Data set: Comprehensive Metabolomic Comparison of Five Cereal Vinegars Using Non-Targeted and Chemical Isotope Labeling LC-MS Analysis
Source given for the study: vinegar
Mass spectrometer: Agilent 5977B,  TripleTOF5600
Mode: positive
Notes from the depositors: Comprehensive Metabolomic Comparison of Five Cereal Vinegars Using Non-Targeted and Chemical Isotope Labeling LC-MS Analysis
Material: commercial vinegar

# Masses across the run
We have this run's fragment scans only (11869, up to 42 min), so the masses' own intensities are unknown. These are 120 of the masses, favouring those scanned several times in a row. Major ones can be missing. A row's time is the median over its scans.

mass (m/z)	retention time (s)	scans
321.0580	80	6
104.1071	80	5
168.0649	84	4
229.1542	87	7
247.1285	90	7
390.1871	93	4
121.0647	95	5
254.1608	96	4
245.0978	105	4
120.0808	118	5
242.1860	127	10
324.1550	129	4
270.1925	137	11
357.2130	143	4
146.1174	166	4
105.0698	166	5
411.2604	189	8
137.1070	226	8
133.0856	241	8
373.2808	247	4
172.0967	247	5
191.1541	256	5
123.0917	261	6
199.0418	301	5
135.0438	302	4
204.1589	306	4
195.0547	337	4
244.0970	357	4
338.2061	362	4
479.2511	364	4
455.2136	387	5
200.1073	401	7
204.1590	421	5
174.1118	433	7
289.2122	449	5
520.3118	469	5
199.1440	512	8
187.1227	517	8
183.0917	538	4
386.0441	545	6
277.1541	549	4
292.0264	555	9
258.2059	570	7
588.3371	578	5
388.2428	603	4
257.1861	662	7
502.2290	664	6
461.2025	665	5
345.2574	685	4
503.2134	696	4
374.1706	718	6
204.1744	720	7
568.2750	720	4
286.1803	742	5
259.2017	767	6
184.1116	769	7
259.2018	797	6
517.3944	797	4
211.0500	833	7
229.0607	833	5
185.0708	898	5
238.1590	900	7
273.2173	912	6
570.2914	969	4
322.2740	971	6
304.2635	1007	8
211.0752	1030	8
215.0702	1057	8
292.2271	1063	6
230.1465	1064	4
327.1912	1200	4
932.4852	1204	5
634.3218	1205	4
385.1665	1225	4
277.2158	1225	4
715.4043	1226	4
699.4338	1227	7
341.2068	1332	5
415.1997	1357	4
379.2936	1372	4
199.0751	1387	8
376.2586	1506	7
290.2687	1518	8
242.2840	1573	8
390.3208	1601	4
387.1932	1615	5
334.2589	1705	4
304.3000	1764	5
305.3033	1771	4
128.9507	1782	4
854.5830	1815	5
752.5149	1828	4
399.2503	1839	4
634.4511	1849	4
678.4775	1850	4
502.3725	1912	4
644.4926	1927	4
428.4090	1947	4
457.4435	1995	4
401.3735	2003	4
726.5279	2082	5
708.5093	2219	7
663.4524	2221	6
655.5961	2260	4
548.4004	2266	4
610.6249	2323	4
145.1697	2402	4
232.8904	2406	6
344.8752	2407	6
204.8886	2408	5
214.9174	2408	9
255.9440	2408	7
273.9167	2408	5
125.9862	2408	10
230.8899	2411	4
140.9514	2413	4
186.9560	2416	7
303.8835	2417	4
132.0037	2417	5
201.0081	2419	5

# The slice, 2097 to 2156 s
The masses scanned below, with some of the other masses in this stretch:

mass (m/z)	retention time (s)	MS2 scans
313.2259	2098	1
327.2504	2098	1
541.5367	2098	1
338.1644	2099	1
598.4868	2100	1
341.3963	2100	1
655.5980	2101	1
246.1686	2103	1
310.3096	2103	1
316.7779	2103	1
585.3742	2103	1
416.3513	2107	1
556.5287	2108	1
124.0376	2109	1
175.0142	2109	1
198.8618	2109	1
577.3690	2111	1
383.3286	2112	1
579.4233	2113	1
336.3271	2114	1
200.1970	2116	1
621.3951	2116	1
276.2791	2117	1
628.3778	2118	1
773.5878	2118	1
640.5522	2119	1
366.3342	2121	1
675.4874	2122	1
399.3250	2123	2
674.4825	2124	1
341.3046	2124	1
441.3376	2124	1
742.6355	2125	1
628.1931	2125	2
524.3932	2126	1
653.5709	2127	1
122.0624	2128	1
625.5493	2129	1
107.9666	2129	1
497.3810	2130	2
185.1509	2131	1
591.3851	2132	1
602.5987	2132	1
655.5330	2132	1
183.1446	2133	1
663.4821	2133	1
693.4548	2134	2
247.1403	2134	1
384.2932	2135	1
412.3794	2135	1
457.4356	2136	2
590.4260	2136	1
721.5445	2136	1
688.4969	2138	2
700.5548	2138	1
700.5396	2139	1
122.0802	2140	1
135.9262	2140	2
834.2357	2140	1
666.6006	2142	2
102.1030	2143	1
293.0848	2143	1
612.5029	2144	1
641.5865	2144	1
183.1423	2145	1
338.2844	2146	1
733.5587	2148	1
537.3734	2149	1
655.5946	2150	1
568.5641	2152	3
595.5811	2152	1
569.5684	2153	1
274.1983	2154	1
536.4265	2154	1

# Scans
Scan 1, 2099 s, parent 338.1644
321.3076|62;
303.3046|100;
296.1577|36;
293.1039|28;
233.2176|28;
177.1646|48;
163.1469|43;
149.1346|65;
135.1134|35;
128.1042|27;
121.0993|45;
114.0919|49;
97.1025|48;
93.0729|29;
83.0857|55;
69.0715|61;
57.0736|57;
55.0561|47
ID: Low-mass fragments fit 97.1025 C7H13+, 83.0857 C6H11+. Formula: undetermined. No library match.

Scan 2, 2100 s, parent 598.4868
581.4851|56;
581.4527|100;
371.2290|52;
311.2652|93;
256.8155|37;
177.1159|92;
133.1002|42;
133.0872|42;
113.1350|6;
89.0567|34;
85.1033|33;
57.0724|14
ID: The ion is C31H68NO9+. This scan alone may not settle the call.

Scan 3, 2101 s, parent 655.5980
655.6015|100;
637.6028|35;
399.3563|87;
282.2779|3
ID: [M+H]+ of C39H78N2O5; a weak lead is CCCCCCCCCCCCCCCC(=O)N(CCO)CC(O)CN(CCO)C(=O)CCCCCCCCCCCCCCC or something close to it.
Peak assignments:
- 399.3563 = C23H47N2O3+
- 655.6015 = C39H79N2O5+ (precursor)

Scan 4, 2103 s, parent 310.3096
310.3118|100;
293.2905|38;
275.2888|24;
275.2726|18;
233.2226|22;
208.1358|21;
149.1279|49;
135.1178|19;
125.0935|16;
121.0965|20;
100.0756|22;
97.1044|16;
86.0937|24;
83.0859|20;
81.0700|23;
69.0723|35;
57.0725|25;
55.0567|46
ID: The ion is C20H40NO+. Much of the strong signal is not assigned to this ion.

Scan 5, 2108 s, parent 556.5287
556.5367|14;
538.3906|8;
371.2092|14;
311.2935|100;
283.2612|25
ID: Ion C34H70NO4+, likely [M+NH4]+ of C34H66O4; structure open. Class: Fatty Acyls.
Peak assignments:
- 283.2612 = C18H35O2+
- 311.2935 = C20H39O2+
- 556.5367 = C34H70NO4+ (precursor)

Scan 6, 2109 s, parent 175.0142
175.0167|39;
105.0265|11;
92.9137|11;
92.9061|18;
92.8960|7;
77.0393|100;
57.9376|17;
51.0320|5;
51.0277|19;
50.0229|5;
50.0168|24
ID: [M+H]+ of C6H7O4P, probably Phenylphosphoric acid, O=P(O)(O)Oc1ccccc1.
Peak assignments:
- 77.0393 = C6H5+ phenyl
- 175.0167 = C6H8O4P+ (precursor)
Structure candidates for C6H7O4P [M+H]+, most likely first:
- Phenylphosphoric acid, O=P(O)(O)Oc1ccccc1: 0.74
- O=[PH](O)OOc1ccccc1 (in silico): 0.03
- none of these: 0.23

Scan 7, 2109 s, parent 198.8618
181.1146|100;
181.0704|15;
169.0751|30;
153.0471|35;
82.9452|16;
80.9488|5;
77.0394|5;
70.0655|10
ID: Formula: undetermined. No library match.

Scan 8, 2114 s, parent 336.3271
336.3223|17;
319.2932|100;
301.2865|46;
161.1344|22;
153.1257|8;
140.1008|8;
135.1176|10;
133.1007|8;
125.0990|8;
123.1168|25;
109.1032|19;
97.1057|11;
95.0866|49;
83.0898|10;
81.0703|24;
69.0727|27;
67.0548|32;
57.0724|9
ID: Ion formula probably C22H42NO+. This scan alone may not settle the call.

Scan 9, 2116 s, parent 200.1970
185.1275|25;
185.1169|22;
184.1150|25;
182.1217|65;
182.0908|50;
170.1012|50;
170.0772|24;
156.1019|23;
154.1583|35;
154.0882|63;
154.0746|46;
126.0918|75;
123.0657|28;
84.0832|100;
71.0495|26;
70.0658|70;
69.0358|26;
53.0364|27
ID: Low-mass fragments fit 154.1583 C10H20N+. Formula: undetermined. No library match.

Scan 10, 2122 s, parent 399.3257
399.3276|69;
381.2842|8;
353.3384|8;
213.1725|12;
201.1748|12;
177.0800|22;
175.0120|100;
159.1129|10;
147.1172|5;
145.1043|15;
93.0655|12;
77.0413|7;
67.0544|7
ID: Ion formula probably C27H43O2+. This scan alone may not settle the call. Much of the strong signal is not assigned to this ion.

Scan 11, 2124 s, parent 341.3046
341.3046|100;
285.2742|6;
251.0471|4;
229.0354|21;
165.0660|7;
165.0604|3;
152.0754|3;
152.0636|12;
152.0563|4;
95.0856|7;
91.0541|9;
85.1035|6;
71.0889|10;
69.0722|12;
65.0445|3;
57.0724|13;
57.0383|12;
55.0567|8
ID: The ion is C21H41O3+.

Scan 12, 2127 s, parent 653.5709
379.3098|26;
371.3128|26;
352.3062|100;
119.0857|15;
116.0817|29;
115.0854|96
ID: Low-mass fragments fit 119.0857 C9H11+, 115.0854 C5H11N2O+. Formula: undetermined. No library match.

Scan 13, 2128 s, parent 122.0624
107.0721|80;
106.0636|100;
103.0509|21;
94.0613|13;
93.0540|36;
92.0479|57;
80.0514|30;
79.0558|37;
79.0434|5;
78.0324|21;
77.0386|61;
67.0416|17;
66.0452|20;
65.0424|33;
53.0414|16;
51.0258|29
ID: Precursor loses C2H2O to 80.0514, HNCO to 79.0558. Formula: undetermined. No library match.

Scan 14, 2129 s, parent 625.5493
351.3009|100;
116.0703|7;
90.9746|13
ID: Ion formula probably C37H73N2O5+.
Peak assignments:
- 116.0703 = C5H10NO2+
- 351.3009 = C21H39N2O2+
Structure candidates for C37H72N2O5 [M+H]+, most likely first:
- CCCCCCCCCCCCCCCC(=O)OC(CCCCCCCCCCCCC)CC(=O)NC(CCCN)C(=O)O: 0.18
- CCCCCCCCCCCCCCCC(=O)OC(CCCCCCCC)CCCCCCC(=O)NC(CCCN)C(=O)O: 0.10
- none of these: 0.72

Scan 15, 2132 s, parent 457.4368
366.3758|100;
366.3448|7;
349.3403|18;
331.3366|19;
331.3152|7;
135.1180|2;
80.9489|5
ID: Precursor loses C3H9NO2 to 366.3758. Formula candidates: C27H57N2O3+ 0.37. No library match.

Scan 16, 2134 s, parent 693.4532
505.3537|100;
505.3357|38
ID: Ion formula probably C37H66NaO10+.

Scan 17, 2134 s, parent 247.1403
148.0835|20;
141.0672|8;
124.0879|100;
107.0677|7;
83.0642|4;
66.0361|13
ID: Formula candidates: C9H19N4O4+ 0.24. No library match.

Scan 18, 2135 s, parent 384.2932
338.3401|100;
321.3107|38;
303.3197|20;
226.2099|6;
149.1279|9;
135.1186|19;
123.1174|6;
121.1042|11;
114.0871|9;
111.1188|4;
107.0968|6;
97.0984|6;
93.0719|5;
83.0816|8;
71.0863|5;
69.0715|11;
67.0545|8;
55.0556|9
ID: Low-mass fragments fit 149.1279 C6H17N2O2+, 123.1174 C9H15+, 67.0545 C5H7+. Formula: undetermined. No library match.

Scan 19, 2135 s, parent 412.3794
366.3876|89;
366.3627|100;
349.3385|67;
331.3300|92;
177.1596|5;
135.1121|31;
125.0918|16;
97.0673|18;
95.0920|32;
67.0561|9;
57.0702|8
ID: Low-mass fragments fit 135.1121 C5H15N2O2+, 57.0702 C4H9+. Formula: undetermined. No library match.

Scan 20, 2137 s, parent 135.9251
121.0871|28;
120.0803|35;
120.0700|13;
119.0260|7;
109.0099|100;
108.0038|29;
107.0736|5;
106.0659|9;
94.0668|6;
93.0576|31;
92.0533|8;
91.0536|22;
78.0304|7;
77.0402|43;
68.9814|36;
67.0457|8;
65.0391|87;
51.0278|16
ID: Formula: undetermined. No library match.

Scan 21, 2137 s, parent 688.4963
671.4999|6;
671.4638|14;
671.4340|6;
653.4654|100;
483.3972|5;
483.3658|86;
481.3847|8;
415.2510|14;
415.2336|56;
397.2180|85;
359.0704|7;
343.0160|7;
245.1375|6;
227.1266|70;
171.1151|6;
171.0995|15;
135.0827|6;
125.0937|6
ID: Ion formula probably C37H70NO10+.
Peak assignments:
- 227.1266 = C12H19O4+
- 245.1375 = C12H21O5+
- 415.2336 = C21H35O8+
- 415.2510 = C18H39O10+
- 483.3658 = C28H51O6+
- 653.4654 = C37H65O9+ loss of H2O + NH3

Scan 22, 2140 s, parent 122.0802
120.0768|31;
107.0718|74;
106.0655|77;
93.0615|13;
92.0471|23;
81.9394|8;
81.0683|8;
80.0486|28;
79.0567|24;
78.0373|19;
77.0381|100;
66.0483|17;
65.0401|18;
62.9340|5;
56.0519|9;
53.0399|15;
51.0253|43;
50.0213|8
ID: Formula: undetermined. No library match.

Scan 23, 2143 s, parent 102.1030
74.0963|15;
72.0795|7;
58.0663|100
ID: Ion C4H12N3+, likely [M+H]+ of C4H11N3; structure open.
Peak assignments:
- 58.0663 = C3H8N+ loss of CH4N2

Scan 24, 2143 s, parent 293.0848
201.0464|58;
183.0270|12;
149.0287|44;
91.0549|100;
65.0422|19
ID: Formula candidates: C16H13N4S+ 0.67. If right, neutral C16H12N4S, [M+H]+. Assuming C16H13N4S+: assigned ions: 183.0270 C12H7S+, 91.0549 C7H7+. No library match.

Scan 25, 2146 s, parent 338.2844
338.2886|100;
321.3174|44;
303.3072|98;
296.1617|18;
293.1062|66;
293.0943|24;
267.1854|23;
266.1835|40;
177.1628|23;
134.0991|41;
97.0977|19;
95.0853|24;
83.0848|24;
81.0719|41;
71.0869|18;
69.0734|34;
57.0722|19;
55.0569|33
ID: Low-mass fragments fit 95.0853 C7H11+, 83.0848 C6H11+, 71.0869 C5H11+. Formula: undetermined. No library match.

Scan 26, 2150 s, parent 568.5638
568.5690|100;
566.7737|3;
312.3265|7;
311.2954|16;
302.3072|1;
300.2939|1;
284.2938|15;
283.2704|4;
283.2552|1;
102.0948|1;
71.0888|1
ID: The ion is C36H74NO3+.
Peak assignments:
- 284.2938 = C18H38NO+
- 302.3072 = C18H40NO2+
- 311.2954 = C20H39O2+
- 312.3265 = C20H42NO+
- 568.5690 = C36H74NO3+ (precursor)

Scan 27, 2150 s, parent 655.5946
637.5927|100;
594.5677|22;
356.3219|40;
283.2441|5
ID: Ion C39H79N2O5+, likely [M+H]+ of C39H78N2O5; structure open.
Peak assignments:
- 283.2441 = C21H31+
- 637.5927 = C39H77N2O4+ loss of H2O
Structure candidates for C39H78N2O5 [M+H]+, most likely first:
- CCCCCCCCCCCCCCCC(=O)N(CCO)CC(O)CN(CCO)C(=O)CCCCCCCCCCCCCCC: 0.48
- CCCCCCCCCCCCCCC(C(=O)NCC(O)CNC(=O)C(CCCCCCCCCCCCCC)C(C)O)C(C)O: 0.05
- none of these: 0.47

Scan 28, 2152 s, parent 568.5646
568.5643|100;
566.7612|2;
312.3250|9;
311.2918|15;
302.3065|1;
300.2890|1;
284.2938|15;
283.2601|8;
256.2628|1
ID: The ion is C36H74NO3+.

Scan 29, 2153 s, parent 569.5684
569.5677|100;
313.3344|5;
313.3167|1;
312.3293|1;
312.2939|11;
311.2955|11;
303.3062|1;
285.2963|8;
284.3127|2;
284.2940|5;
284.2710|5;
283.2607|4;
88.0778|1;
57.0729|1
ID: The ion is C36H74NO3+. What was isolated is the M+1 isotope of that ion.

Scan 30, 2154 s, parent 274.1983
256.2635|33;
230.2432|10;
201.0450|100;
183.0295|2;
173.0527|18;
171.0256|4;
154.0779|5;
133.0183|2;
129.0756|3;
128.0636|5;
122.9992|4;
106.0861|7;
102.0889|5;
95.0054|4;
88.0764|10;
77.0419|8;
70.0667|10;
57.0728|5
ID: Low-mass fragments fit 106.0861 C4H12NO2+. Formula: undetermined. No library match.

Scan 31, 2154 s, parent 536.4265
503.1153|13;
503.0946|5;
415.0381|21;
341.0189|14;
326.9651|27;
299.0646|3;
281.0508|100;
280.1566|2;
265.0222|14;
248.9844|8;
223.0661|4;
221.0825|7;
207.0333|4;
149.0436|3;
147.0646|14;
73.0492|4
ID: Likely siloxane background ion.

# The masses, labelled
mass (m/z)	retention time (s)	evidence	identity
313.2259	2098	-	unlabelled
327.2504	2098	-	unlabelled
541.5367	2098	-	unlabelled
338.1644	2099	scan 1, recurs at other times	unlabelled (perhaps background, or a peak's tail)
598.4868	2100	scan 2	probably C31H68NO9+
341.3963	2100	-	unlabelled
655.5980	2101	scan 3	tentatively CCCCCCCCCCCCCCCC(=O)N(CCO)CC(O)CN(CCO)C(=O)CCCCCCCCCCCCCCC or an isomer, C39H78N2O5 [M+H]+, usually a lab contaminant
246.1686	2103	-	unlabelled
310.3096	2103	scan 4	probably C20H40NO+ (the spectrum may be mixed)
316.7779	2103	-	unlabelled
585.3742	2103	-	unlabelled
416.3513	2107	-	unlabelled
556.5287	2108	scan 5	probably C34H66O4 [M+NH4]+
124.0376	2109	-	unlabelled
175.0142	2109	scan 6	likely Phenylphosphoric acid, C6H7O4P [M+H]+
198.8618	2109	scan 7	unlabelled
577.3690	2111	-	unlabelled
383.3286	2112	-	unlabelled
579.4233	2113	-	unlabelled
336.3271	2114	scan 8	tentatively C22H42NO+
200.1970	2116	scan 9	unlabelled
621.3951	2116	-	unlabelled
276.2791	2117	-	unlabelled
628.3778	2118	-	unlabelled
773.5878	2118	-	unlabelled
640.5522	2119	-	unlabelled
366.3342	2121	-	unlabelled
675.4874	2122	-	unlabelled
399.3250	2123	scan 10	tentatively C27H43O2+ (the spectrum may be mixed)
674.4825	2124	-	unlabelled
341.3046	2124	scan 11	probably C21H41O3+
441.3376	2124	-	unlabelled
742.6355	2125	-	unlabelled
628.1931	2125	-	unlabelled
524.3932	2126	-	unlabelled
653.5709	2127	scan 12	unlabelled
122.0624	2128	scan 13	unlabelled
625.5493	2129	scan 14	tentatively C37H73N2O5+
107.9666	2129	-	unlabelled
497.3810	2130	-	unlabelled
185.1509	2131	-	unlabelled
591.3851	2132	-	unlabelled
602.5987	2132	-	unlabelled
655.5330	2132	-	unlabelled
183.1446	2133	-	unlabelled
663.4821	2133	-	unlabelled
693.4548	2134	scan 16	tentatively C37H66NaO10+
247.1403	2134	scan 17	unlabelled
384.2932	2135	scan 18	unlabelled
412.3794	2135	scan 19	unlabelled
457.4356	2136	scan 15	unlabelled
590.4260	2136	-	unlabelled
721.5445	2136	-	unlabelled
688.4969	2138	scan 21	tentatively C37H70NO10+
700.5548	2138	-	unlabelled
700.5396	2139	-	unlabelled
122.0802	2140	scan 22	unlabelled
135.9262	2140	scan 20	unlabelled
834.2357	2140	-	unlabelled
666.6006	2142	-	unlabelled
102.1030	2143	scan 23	probably C4H11N3 [M+H]+
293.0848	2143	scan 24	unlabelled
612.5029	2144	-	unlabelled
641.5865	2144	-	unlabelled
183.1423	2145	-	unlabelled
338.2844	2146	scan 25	unlabelled
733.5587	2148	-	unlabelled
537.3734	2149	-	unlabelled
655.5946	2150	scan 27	probably C39H78N2O5 [M+H]+
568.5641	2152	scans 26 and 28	C36H74NO3+
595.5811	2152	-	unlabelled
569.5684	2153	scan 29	perhaps an isotope peak of C36H74NO3+
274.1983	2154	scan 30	unlabelled
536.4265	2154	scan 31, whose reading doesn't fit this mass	unlabelled